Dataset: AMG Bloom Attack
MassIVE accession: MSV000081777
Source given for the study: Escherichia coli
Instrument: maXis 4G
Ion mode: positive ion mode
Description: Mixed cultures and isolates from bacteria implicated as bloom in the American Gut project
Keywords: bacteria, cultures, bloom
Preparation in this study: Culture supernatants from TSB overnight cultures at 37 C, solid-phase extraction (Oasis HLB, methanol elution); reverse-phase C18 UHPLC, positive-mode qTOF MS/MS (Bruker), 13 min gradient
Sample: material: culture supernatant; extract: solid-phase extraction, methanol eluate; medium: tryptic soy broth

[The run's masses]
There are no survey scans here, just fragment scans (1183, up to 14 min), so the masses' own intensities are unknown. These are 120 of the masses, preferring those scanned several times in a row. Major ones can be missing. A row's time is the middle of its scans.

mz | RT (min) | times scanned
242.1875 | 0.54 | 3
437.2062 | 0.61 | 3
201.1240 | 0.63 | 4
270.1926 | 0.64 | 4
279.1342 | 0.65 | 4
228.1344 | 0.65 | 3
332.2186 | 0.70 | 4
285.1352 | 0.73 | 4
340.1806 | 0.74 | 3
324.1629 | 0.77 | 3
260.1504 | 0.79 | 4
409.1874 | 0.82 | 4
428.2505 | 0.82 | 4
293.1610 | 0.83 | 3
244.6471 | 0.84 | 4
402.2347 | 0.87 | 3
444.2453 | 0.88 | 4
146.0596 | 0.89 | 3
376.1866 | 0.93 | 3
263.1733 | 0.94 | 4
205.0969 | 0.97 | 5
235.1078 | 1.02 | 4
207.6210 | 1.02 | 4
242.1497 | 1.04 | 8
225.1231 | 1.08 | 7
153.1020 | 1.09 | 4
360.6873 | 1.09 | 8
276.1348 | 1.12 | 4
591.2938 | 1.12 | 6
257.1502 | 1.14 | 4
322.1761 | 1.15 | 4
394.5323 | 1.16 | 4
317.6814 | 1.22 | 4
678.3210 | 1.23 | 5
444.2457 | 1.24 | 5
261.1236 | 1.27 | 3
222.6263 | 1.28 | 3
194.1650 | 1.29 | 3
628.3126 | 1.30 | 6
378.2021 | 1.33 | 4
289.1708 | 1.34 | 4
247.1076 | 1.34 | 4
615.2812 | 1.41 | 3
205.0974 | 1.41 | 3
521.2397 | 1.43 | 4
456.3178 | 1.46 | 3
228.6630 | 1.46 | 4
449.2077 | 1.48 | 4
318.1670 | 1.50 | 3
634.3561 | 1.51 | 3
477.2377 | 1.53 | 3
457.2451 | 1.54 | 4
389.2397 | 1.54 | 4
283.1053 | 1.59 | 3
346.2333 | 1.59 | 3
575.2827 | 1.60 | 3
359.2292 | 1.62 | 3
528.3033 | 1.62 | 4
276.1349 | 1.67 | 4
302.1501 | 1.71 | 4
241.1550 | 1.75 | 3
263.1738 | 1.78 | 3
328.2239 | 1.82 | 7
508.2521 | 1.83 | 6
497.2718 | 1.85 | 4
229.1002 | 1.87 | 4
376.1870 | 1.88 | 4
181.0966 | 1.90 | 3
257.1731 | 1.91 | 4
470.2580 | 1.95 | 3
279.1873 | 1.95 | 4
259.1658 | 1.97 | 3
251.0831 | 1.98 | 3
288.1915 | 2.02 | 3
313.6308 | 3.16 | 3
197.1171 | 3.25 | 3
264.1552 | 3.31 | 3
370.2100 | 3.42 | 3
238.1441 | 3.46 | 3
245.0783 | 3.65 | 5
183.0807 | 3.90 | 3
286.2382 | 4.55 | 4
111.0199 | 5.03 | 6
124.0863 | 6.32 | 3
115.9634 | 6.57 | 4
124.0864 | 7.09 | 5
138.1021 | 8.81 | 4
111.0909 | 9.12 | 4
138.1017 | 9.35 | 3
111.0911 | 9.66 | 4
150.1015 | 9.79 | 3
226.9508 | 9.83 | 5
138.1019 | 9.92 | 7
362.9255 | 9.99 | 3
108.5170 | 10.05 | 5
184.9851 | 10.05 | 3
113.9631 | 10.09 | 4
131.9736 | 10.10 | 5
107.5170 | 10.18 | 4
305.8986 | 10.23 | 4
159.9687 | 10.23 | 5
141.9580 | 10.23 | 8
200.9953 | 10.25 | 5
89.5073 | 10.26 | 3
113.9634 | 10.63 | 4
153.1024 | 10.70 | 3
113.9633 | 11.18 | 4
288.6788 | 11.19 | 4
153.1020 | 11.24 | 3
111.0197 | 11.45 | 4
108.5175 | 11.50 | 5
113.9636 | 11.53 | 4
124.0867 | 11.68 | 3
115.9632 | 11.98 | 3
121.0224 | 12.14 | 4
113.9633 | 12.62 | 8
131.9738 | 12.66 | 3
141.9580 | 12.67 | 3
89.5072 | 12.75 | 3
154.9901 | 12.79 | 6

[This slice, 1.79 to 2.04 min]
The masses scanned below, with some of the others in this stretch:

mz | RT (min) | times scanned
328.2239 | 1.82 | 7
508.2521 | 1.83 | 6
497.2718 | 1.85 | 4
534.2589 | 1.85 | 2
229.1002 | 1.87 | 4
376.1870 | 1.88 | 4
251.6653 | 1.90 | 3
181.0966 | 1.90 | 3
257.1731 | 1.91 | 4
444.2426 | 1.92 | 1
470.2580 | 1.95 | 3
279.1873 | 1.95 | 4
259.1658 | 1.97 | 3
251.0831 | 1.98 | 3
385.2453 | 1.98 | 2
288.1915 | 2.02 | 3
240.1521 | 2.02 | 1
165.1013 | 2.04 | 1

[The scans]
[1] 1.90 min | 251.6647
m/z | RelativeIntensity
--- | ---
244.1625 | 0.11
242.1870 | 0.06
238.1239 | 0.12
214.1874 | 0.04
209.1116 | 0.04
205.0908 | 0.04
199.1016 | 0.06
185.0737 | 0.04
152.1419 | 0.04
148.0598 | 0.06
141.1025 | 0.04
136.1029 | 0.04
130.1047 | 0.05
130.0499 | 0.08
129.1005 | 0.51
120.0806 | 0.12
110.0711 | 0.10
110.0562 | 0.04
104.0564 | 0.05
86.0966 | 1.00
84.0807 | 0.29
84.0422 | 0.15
No annotation.

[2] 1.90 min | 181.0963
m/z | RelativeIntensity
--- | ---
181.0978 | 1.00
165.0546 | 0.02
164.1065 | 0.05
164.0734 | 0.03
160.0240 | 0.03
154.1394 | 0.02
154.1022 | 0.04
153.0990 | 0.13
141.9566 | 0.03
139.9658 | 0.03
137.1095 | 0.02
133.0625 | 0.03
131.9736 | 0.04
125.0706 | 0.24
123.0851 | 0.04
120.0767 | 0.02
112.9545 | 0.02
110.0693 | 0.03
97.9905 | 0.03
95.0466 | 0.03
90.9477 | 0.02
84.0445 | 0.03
Ion formula C9H13N2O2+; adduct and structure open. This scan alone may not settle the call.

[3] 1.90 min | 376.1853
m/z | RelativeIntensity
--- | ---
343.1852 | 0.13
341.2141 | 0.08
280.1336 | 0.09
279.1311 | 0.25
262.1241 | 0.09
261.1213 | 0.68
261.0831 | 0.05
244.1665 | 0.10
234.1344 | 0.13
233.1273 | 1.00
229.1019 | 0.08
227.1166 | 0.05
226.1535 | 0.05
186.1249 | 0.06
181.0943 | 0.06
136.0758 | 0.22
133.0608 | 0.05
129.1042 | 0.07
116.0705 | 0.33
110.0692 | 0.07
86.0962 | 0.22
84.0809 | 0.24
Tentatively Pro-Tyr-Pro, O=C(NC(Cc1ccc(O)cc1)C(=O)N1CCCC1C(=O)O)C1CCCN1 or a related isomer (C19H25N3O5, [M+H]+). Estimated probability 0.70.
Peak assignments:
84.0809 = C5H10N+
86.0962 = C5H12N+
116.0705 = C5H10NO2+
133.0608 = C4H9N2O3+
136.0758 = C8H10NO+
226.1535 = C11H20N3O2+
227.1166 = C14H15N2O+
229.1019 = C18H13+
233.1273 = C13H17N2O2+
234.1344 = C10H20NO5+
261.1213 = C14H17N2O3+
279.1311 = C14H19N2O4+

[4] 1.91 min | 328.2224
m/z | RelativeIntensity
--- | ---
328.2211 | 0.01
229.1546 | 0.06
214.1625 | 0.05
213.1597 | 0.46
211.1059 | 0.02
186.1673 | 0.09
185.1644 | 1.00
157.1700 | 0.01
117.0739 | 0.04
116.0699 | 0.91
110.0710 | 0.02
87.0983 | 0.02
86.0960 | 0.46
Ion C16H30N3O4+, likely [M+H]+ of C16H29N3O4; structure open. Estimated probability 1.00. Likely class: Carboxylic acids and derivatives.
Chance of each structure for C16H29N3O4 [M+H]+:
Val-Leu-Pro, CC(C)CC(NC(=O)C(N)C(C)C)C(=O)N1CCCC1C(=O)O (29%)
Val-Ile-Pro, CCC(C)C(NC(=O)C(N)C(C)C)C(=O)N1CCCC1C(=O)O (14%)
Ile-Val-Pro, CCC(C)C(N)C(=O)NC(C(=O)N1CCCC1C(=O)O)C(C)C (6%)
Leu-Val-Pro, CC(C)CC(N)C(=O)NC(C(=O)N1CCCC1C(=O)O)C(C)C (5%)
not listed (46%)
Peak assignments:
86.0960 = C5H12N+
116.0699 = C5H10NO2+
185.1644 = C10H21N2O+
213.1597 = C11H21N2O2+
229.1546 = C11H21N2O3+
328.2211 = C16H30N3O4+ precursor

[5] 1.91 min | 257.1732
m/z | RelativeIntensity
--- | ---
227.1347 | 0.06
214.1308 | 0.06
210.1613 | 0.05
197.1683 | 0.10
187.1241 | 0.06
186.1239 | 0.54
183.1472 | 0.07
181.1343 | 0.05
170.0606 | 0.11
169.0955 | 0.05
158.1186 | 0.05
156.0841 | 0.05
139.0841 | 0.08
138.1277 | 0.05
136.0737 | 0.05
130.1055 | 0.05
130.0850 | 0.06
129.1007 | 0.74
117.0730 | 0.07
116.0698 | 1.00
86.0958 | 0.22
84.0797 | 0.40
Small ions: 138.1277 C9H16N+, 86.0958 C5H12N+, 84.0797 C5H10N+. Commonly read as 86.0958 (leucine or isoleucine immonium), 84.0797 (lysine or pipecolate immonium), though other structures fit.

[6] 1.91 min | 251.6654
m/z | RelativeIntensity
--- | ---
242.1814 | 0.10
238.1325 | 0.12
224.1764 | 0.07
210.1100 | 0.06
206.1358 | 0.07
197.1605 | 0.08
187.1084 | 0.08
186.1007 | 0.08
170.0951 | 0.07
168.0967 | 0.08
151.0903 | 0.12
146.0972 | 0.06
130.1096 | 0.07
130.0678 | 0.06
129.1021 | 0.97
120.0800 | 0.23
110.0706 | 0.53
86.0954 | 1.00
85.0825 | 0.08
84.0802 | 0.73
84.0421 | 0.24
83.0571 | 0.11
Unknown.

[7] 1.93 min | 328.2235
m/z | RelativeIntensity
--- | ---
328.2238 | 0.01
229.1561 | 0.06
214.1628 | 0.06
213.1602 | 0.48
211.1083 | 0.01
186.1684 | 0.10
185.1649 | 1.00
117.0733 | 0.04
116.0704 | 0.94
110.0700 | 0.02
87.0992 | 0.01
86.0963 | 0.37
Ion C16H30N3O4+, likely [M+H]+ of C16H29N3O4; structure open. Estimated probability 0.98. Likely class: Carboxylic acids and derivatives.
Chance of each structure for C16H29N3O4 [M+H]+:
Ile-Val-Pro, CCC(C)C(N)C(=O)NC(C(=O)N1CCCC1C(=O)O)C(C)C (10%)
Val-Ile-Pro, CCC(C)C(NC(=O)C(N)C(C)C)C(=O)N1CCCC1C(=O)O (8%)
Leu-Val-Pro, CC(C)CC(N)C(=O)NC(C(=O)N1CCCC1C(=O)O)C(C)C (6%)
Val-Leu-Pro, CC(C)CC(NC(=O)C(N)C(C)C)C(=O)N1CCCC1C(=O)O (4%)
not listed (72%)
Peak assignments:
86.0963 = C5H12N+
116.0704 = C5H10NO2+
185.1649 = C10H21N2O+
213.1602 = C11H21N2O2+
328.2238 = C16H30N3O4+ precursor

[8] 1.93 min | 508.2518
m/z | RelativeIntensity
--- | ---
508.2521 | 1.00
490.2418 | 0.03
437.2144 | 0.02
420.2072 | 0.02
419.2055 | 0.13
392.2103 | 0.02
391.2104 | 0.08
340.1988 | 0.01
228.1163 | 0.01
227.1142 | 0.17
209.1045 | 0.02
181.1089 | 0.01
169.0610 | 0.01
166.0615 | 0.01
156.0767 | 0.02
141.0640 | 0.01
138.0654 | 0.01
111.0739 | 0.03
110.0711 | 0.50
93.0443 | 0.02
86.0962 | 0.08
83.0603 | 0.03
Ion C22H34N7O7+, likely [M+H]+ of C22H33N7O7; structure open. Estimated probability 0.89. Likely class: Polypeptides.
Chance of each structure for C22H33N7O7 [M+H]+:
CC(C)CC(NC(=O)CNC(=O)C1CCC(=O)N1)C(=O)NC(Cc1cnc[nH]1)C(=O)NC(C)C(=O)O (in silico) (12%)
CCC(C)C(NC(=O)CNC(=O)C1CCC(=O)N1)C(=O)NC(Cc1cnc[nH]1)C(=O)NC(C)C(=O)O (in silico) (7%)
not listed (81%)
Peak assignments:
83.0603 = C4H7N2+
86.0962 = C5H12N+
110.0711 = C5H8N3+
392.2103 = C15H30N5O7+
437.2144 = C19H29N6O6+
490.2418 = C22H32N7O6+
508.2521 = C22H34N7O7+ precursor

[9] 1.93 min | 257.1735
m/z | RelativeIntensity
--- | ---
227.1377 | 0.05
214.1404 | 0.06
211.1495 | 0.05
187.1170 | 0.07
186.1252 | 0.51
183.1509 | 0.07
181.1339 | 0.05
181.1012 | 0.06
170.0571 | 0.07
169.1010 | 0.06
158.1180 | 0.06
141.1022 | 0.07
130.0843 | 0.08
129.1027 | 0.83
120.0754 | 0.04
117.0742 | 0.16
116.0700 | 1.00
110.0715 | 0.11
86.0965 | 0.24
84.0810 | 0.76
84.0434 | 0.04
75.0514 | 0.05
Small ions: 86.0965 C5H12N+, 84.0810 C5H10N+. Commonly read as 86.0965 (leucine or isoleucine immonium), 84.0810 (lysine or pipecolate immonium), though other structures fit.

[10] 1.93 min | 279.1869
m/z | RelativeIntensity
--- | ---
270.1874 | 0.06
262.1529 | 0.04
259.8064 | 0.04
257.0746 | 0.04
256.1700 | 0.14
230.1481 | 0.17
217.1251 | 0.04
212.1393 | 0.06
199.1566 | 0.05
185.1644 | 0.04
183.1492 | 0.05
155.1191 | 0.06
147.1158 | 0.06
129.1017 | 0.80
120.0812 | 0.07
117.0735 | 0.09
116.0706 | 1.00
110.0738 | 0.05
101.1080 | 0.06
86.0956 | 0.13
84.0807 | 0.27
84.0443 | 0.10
Small ions: 120.0812 C8H10N+, 116.0706 C5H10NO2+, 101.1080 C5H13N2+, 86.0956 C5H12N+, 84.0807 C5H10N+. Commonly read as 84.0807 (lysine or pipecolate immonium), though other structures fit.

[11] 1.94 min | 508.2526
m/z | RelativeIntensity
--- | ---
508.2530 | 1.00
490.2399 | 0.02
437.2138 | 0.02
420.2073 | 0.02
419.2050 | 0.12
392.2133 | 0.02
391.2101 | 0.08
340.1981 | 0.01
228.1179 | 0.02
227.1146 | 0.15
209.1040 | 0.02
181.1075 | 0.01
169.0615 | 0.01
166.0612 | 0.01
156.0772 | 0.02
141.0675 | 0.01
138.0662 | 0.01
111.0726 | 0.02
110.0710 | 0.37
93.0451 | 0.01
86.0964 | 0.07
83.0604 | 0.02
Ion C22H34N7O7+, likely [M+H]+ of C22H33N7O7; structure open. Estimated probability 0.89. Likely class: Polypeptides.
Chance of each structure for C22H33N7O7 [M+H]+:
CC(C)CC(NC(=O)CNC(=O)C1CCC(=O)N1)C(=O)NC(Cc1cnc[nH]1)C(=O)NC(C)C(=O)O (in silico) (12%)
CCC(C)C(NC(=O)CNC(=O)C1CCC(=O)N1)C(=O)NC(Cc1cnc[nH]1)C(=O)NC(C)C(=O)O (in silico) (7%)
not listed (81%)
Peak assignments:
83.0604 = C4H7N2+
86.0964 = C5H12N+
110.0710 = C5H8N3+
156.0772 = C6H10N3O2+
209.1040 = C9H13N4O2+
391.2101 = C18H27N6O4+
419.2050 = C19H27N6O5+
437.2138 = C19H29N6O6+
490.2399 = C22H32N7O6+
508.2530 = C22H34N7O7+ precursor

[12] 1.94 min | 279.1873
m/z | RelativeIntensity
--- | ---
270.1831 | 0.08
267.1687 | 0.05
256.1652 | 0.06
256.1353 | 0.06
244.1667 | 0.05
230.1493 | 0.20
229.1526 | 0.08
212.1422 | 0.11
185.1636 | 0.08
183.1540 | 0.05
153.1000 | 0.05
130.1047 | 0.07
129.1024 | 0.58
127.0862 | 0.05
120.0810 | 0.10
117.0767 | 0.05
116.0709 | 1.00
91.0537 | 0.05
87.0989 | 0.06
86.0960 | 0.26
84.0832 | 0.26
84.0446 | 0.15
Small ions: 120.0810 C8H10N+, 116.0709 C5H10NO2+, 86.0960 C5H12N+. Commonly read as 86.0960 (leucine or isoleucine immonium), though other structures fit.

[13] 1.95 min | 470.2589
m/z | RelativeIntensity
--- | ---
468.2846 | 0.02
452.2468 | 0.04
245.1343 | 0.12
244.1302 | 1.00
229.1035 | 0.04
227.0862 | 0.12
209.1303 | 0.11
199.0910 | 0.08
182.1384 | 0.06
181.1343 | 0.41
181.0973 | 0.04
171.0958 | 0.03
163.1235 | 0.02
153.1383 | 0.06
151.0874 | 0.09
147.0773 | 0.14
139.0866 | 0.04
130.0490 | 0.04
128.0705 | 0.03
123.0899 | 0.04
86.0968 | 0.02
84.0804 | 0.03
Best ion formula, uncertain: C21H36N5O7+. This ion alone may not settle the call. Estimated probability 0.63.
Peak assignments:
123.0899 = C7H11N2+
147.0773 = C5H11N2O3+
151.0874 = C8H11N2O+
153.1383 = C9H17N2+
181.0973 = C9H13N2O2+
181.1343 = C10H17N2O+
199.0910 = C5H15N2O6+
209.1303 = C16H17+

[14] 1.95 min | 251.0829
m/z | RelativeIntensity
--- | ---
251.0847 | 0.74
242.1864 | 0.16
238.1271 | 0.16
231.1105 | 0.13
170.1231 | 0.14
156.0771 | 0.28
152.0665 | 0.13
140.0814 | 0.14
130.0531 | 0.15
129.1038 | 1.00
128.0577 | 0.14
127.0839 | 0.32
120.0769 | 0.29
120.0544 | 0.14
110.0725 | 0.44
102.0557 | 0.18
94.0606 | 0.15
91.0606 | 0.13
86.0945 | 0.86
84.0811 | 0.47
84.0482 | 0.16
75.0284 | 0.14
Ion formula C10H16N2NaO2S+; adduct and structure open. This ion alone may not settle the call.

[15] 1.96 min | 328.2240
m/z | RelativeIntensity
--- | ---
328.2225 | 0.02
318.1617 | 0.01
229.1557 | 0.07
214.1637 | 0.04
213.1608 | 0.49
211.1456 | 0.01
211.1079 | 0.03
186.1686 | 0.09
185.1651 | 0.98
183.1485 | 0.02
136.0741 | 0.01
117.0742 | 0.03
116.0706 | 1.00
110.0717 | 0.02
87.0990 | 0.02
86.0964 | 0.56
Ion C16H30N3O4+, likely [M+H]+ of C16H29N3O4; structure open. Estimated probability 0.98. Likely class: Carboxylic acids and derivatives.
Chance of each structure for C16H29N3O4 [M+H]+:
Ile-Val-Pro, CCC(C)C(N)C(=O)NC(C(=O)N1CCCC1C(=O)O)C(C)C (10%)
Val-Ile-Pro, CCC(C)C(NC(=O)C(N)C(C)C)C(=O)N1CCCC1C(=O)O (8%)
Leu-Val-Pro, CC(C)CC(N)C(=O)NC(C(=O)N1CCCC1C(=O)O)C(C)C (6%)
Val-Leu-Pro, CC(C)CC(NC(=O)C(N)C(C)C)C(=O)N1CCCC1C(=O)O (4%)
not listed (72%)
Peak assignments:
86.0964 = C5H12N+
116.0706 = C5H10NO2+
185.1651 = C10H21N2O+
213.1608 = C11H21N2O2+
229.1557 = C11H21N2O3+
328.2225 = C16H30N3O4+ precursor

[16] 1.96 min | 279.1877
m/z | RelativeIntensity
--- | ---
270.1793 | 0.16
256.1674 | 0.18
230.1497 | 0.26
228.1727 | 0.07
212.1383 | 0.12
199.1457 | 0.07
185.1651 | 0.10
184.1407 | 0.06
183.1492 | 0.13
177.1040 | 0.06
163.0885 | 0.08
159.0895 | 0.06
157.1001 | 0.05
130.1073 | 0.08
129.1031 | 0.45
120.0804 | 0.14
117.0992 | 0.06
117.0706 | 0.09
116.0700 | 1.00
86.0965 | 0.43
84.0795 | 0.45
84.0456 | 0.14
Small ions: 86.0965 C5H12N+, 84.0795 C5H10N+. Commonly read as 86.0965 (leucine or isoleucine immonium), 84.0795 (lysine or pipecolate immonium), though other structures fit.

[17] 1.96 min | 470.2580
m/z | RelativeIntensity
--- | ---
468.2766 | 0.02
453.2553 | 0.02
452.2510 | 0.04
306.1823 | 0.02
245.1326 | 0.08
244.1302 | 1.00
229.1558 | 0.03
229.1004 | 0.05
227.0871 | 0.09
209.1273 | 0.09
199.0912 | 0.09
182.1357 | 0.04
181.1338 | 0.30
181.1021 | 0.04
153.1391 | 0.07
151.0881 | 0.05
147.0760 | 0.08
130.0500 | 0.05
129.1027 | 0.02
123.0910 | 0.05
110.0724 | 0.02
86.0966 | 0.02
Best ion formula, uncertain: C21H36N5O7+. This ion alone may not settle the call. Estimated probability 0.54.
Peak assignments:
123.0910 = C7H11N2+
130.0500 = C5H8NO3+
147.0760 = C5H11N2O3+
153.1391 = C9H17N2+
181.1338 = C10H17N2O+
199.0912 = C5H15N2O6+
209.1273 = C11H17N2O2+
452.2510 = C21H34N5O6+

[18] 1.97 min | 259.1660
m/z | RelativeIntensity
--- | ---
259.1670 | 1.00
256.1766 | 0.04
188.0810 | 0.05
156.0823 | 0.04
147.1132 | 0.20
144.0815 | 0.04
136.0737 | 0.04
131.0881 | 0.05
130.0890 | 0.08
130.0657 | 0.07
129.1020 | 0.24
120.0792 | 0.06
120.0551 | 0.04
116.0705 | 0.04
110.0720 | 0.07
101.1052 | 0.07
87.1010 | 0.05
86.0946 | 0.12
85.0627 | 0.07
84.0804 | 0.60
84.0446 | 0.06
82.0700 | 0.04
Ion C12H23N2O4+, likely [M+H]+ of C12H22N2O4; structure open. Estimated probability 0.82. Likely class: Carboxylic acids and derivatives. This scan alone may not settle the call.
Chance of each structure for C12H22N2O4 [M+H]+:
N6-Cyclopentyloxycarbon-yl-lysine (Cyc), NC(CCCCNC(=O)OC1CCCC1)C(=O)O (16%)
not listed (84%)
Peak assignments:
84.0446 = C4H6NO+
84.0804 = C5H10N+
86.0946 = C5H12N+
116.0705 = C5H10NO2+
120.0792 = C8H10N+
129.1020 = C6H13N2O+
130.0657 = C9H8N+
136.0737 = C8H10NO+
144.0815 = C10H10N+
147.1132 = C6H15N2O2+
259.1670 = C12H23N2O4+ precursor

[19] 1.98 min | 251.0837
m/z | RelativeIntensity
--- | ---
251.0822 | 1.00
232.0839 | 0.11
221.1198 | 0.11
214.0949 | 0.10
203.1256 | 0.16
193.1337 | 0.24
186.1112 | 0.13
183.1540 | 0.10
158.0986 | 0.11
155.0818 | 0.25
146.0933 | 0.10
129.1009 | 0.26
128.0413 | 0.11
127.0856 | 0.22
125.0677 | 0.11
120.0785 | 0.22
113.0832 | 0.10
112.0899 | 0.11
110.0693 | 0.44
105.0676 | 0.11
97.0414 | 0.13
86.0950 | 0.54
Ion C10H16N2NaO2S+, likely [M+Na]+ of C10H16N2O2S; structure open. This ion alone may not settle the call. Estimated probability 0.82.
Peak assignments:
86.0950 = C5H12N+
120.0785 = C6H11NNa+
125.0677 = C4H10N2NaO+
127.0856 = C6H11N2O+
129.1009 = C6H13N2O+
146.0933 = C8H13NNa+
158.0986 = C8H16NS+
251.0822 = C10H16N2NaO2S+ precursor

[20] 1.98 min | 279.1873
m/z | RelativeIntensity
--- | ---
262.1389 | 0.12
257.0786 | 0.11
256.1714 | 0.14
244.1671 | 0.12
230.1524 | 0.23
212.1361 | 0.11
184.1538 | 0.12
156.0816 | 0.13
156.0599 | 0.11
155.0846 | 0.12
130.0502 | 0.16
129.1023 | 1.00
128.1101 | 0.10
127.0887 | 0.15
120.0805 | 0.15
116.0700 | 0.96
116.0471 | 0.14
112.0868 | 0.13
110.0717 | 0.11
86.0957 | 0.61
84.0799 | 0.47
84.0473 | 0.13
Small ions: 116.0700 C5H10NO2+, 86.0957 C5H12N+, 84.0799 C5H10N+. Commonly read as 86.0957 (leucine or isoleucine immonium), 84.0799 (lysine or pipecolate immonium), though other structures fit.

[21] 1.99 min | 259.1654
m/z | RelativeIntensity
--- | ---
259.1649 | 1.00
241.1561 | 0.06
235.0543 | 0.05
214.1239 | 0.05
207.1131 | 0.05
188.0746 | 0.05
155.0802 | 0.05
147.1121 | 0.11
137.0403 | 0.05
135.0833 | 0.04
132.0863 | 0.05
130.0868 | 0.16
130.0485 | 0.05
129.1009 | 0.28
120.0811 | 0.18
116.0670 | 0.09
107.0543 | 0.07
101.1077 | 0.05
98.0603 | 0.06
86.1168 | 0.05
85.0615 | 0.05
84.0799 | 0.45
Ion C12H23N2O4+, likely [M+H]+ of C12H22N2O4; structure open. Estimated probability 0.84. Likely class: Carboxylic acids and derivatives.
Chance of each structure for C12H22N2O4 [M+H]+:
N6-Cyclopentyloxycarbon-yl-lysine (Cyc), NC(CCCCNC(=O)OC1CCCC1)C(=O)O (8%)
NCCCCC(NC(=O)C1CCOCC1)C(=O)O (in silico) (3%)
not listed (89%)
Peak assignments:
84.0799 = C5H10N+
98.0603 = C5H8NO+
101.1077 = C5H13N2+
120.0811 = C8H10N+
129.1009 = C6H13N2O+
130.0485 = C5H8NO3+
130.0868 = C6H12NO2+
147.1121 = C6H15N2O2+
155.0802 = C7H11N2O2+
207.1131 = C11H15N2O2+
241.1561 = C12H21N2O3+
259.1649 = C12H23N2O4+ precursor

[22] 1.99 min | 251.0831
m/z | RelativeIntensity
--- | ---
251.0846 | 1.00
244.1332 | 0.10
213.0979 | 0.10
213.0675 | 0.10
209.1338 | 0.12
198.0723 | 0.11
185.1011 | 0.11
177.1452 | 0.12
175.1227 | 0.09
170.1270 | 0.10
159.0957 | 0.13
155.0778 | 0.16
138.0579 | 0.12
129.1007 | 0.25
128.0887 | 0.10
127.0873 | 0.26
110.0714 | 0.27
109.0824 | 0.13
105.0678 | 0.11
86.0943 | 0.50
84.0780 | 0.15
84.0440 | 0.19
Ion C10H16N2NaO2S+, likely [M+Na]+ of C10H16N2O2S; structure open. Estimated probability 0.90. Likely class: Carboxylic acids and derivatives. This ion alone may not settle the call.
Peak assignments:
84.0440 = C4H6NO+
127.0873 = C6H11N2O+
129.1007 = C6H13N2O+
138.0579 = C4H12NO2S+
155.0778 = C5H12N2NaO2+
159.0957 = C7H15N2S+
251.0846 = C10H16N2NaO2S+ precursor

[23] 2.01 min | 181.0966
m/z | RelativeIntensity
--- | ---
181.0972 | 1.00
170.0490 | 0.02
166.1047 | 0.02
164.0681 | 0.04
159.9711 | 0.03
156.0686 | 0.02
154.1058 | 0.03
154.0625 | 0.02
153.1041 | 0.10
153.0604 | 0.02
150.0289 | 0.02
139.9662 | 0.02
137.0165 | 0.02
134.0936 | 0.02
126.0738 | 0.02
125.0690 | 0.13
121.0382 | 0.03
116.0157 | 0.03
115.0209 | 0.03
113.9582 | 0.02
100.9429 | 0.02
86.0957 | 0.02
Ion formula C9H13N2O2+; adduct and structure open. This scan alone may not settle the call.

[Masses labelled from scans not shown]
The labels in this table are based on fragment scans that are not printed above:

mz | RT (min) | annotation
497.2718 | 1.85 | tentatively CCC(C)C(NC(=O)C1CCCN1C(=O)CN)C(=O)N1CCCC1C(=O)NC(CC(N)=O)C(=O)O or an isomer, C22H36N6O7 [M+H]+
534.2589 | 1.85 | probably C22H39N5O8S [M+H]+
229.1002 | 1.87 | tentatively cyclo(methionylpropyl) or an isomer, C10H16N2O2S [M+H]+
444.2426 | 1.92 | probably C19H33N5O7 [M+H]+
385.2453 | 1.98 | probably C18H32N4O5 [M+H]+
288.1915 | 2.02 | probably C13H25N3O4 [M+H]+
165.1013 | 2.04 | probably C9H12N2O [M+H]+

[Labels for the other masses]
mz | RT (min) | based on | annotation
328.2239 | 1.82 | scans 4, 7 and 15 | probably C16H29N3O4 [M+H]+
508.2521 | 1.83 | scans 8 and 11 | probably C22H33N7O7 [M+H]+
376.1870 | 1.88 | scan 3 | tentatively Pro-Tyr-Pro or an isomer, C19H25N3O5 [M+H]+
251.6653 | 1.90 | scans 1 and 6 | not assigned
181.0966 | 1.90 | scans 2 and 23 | probably C9H13N2O2+
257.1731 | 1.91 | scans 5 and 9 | not assigned
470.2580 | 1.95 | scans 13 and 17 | tentatively C21H36N5O7+
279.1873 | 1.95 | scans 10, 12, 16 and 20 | not assigned
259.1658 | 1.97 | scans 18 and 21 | probably C12H22N2O4 [M+H]+
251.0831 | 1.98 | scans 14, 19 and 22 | probably C10H16N2O2S [M+Na]+
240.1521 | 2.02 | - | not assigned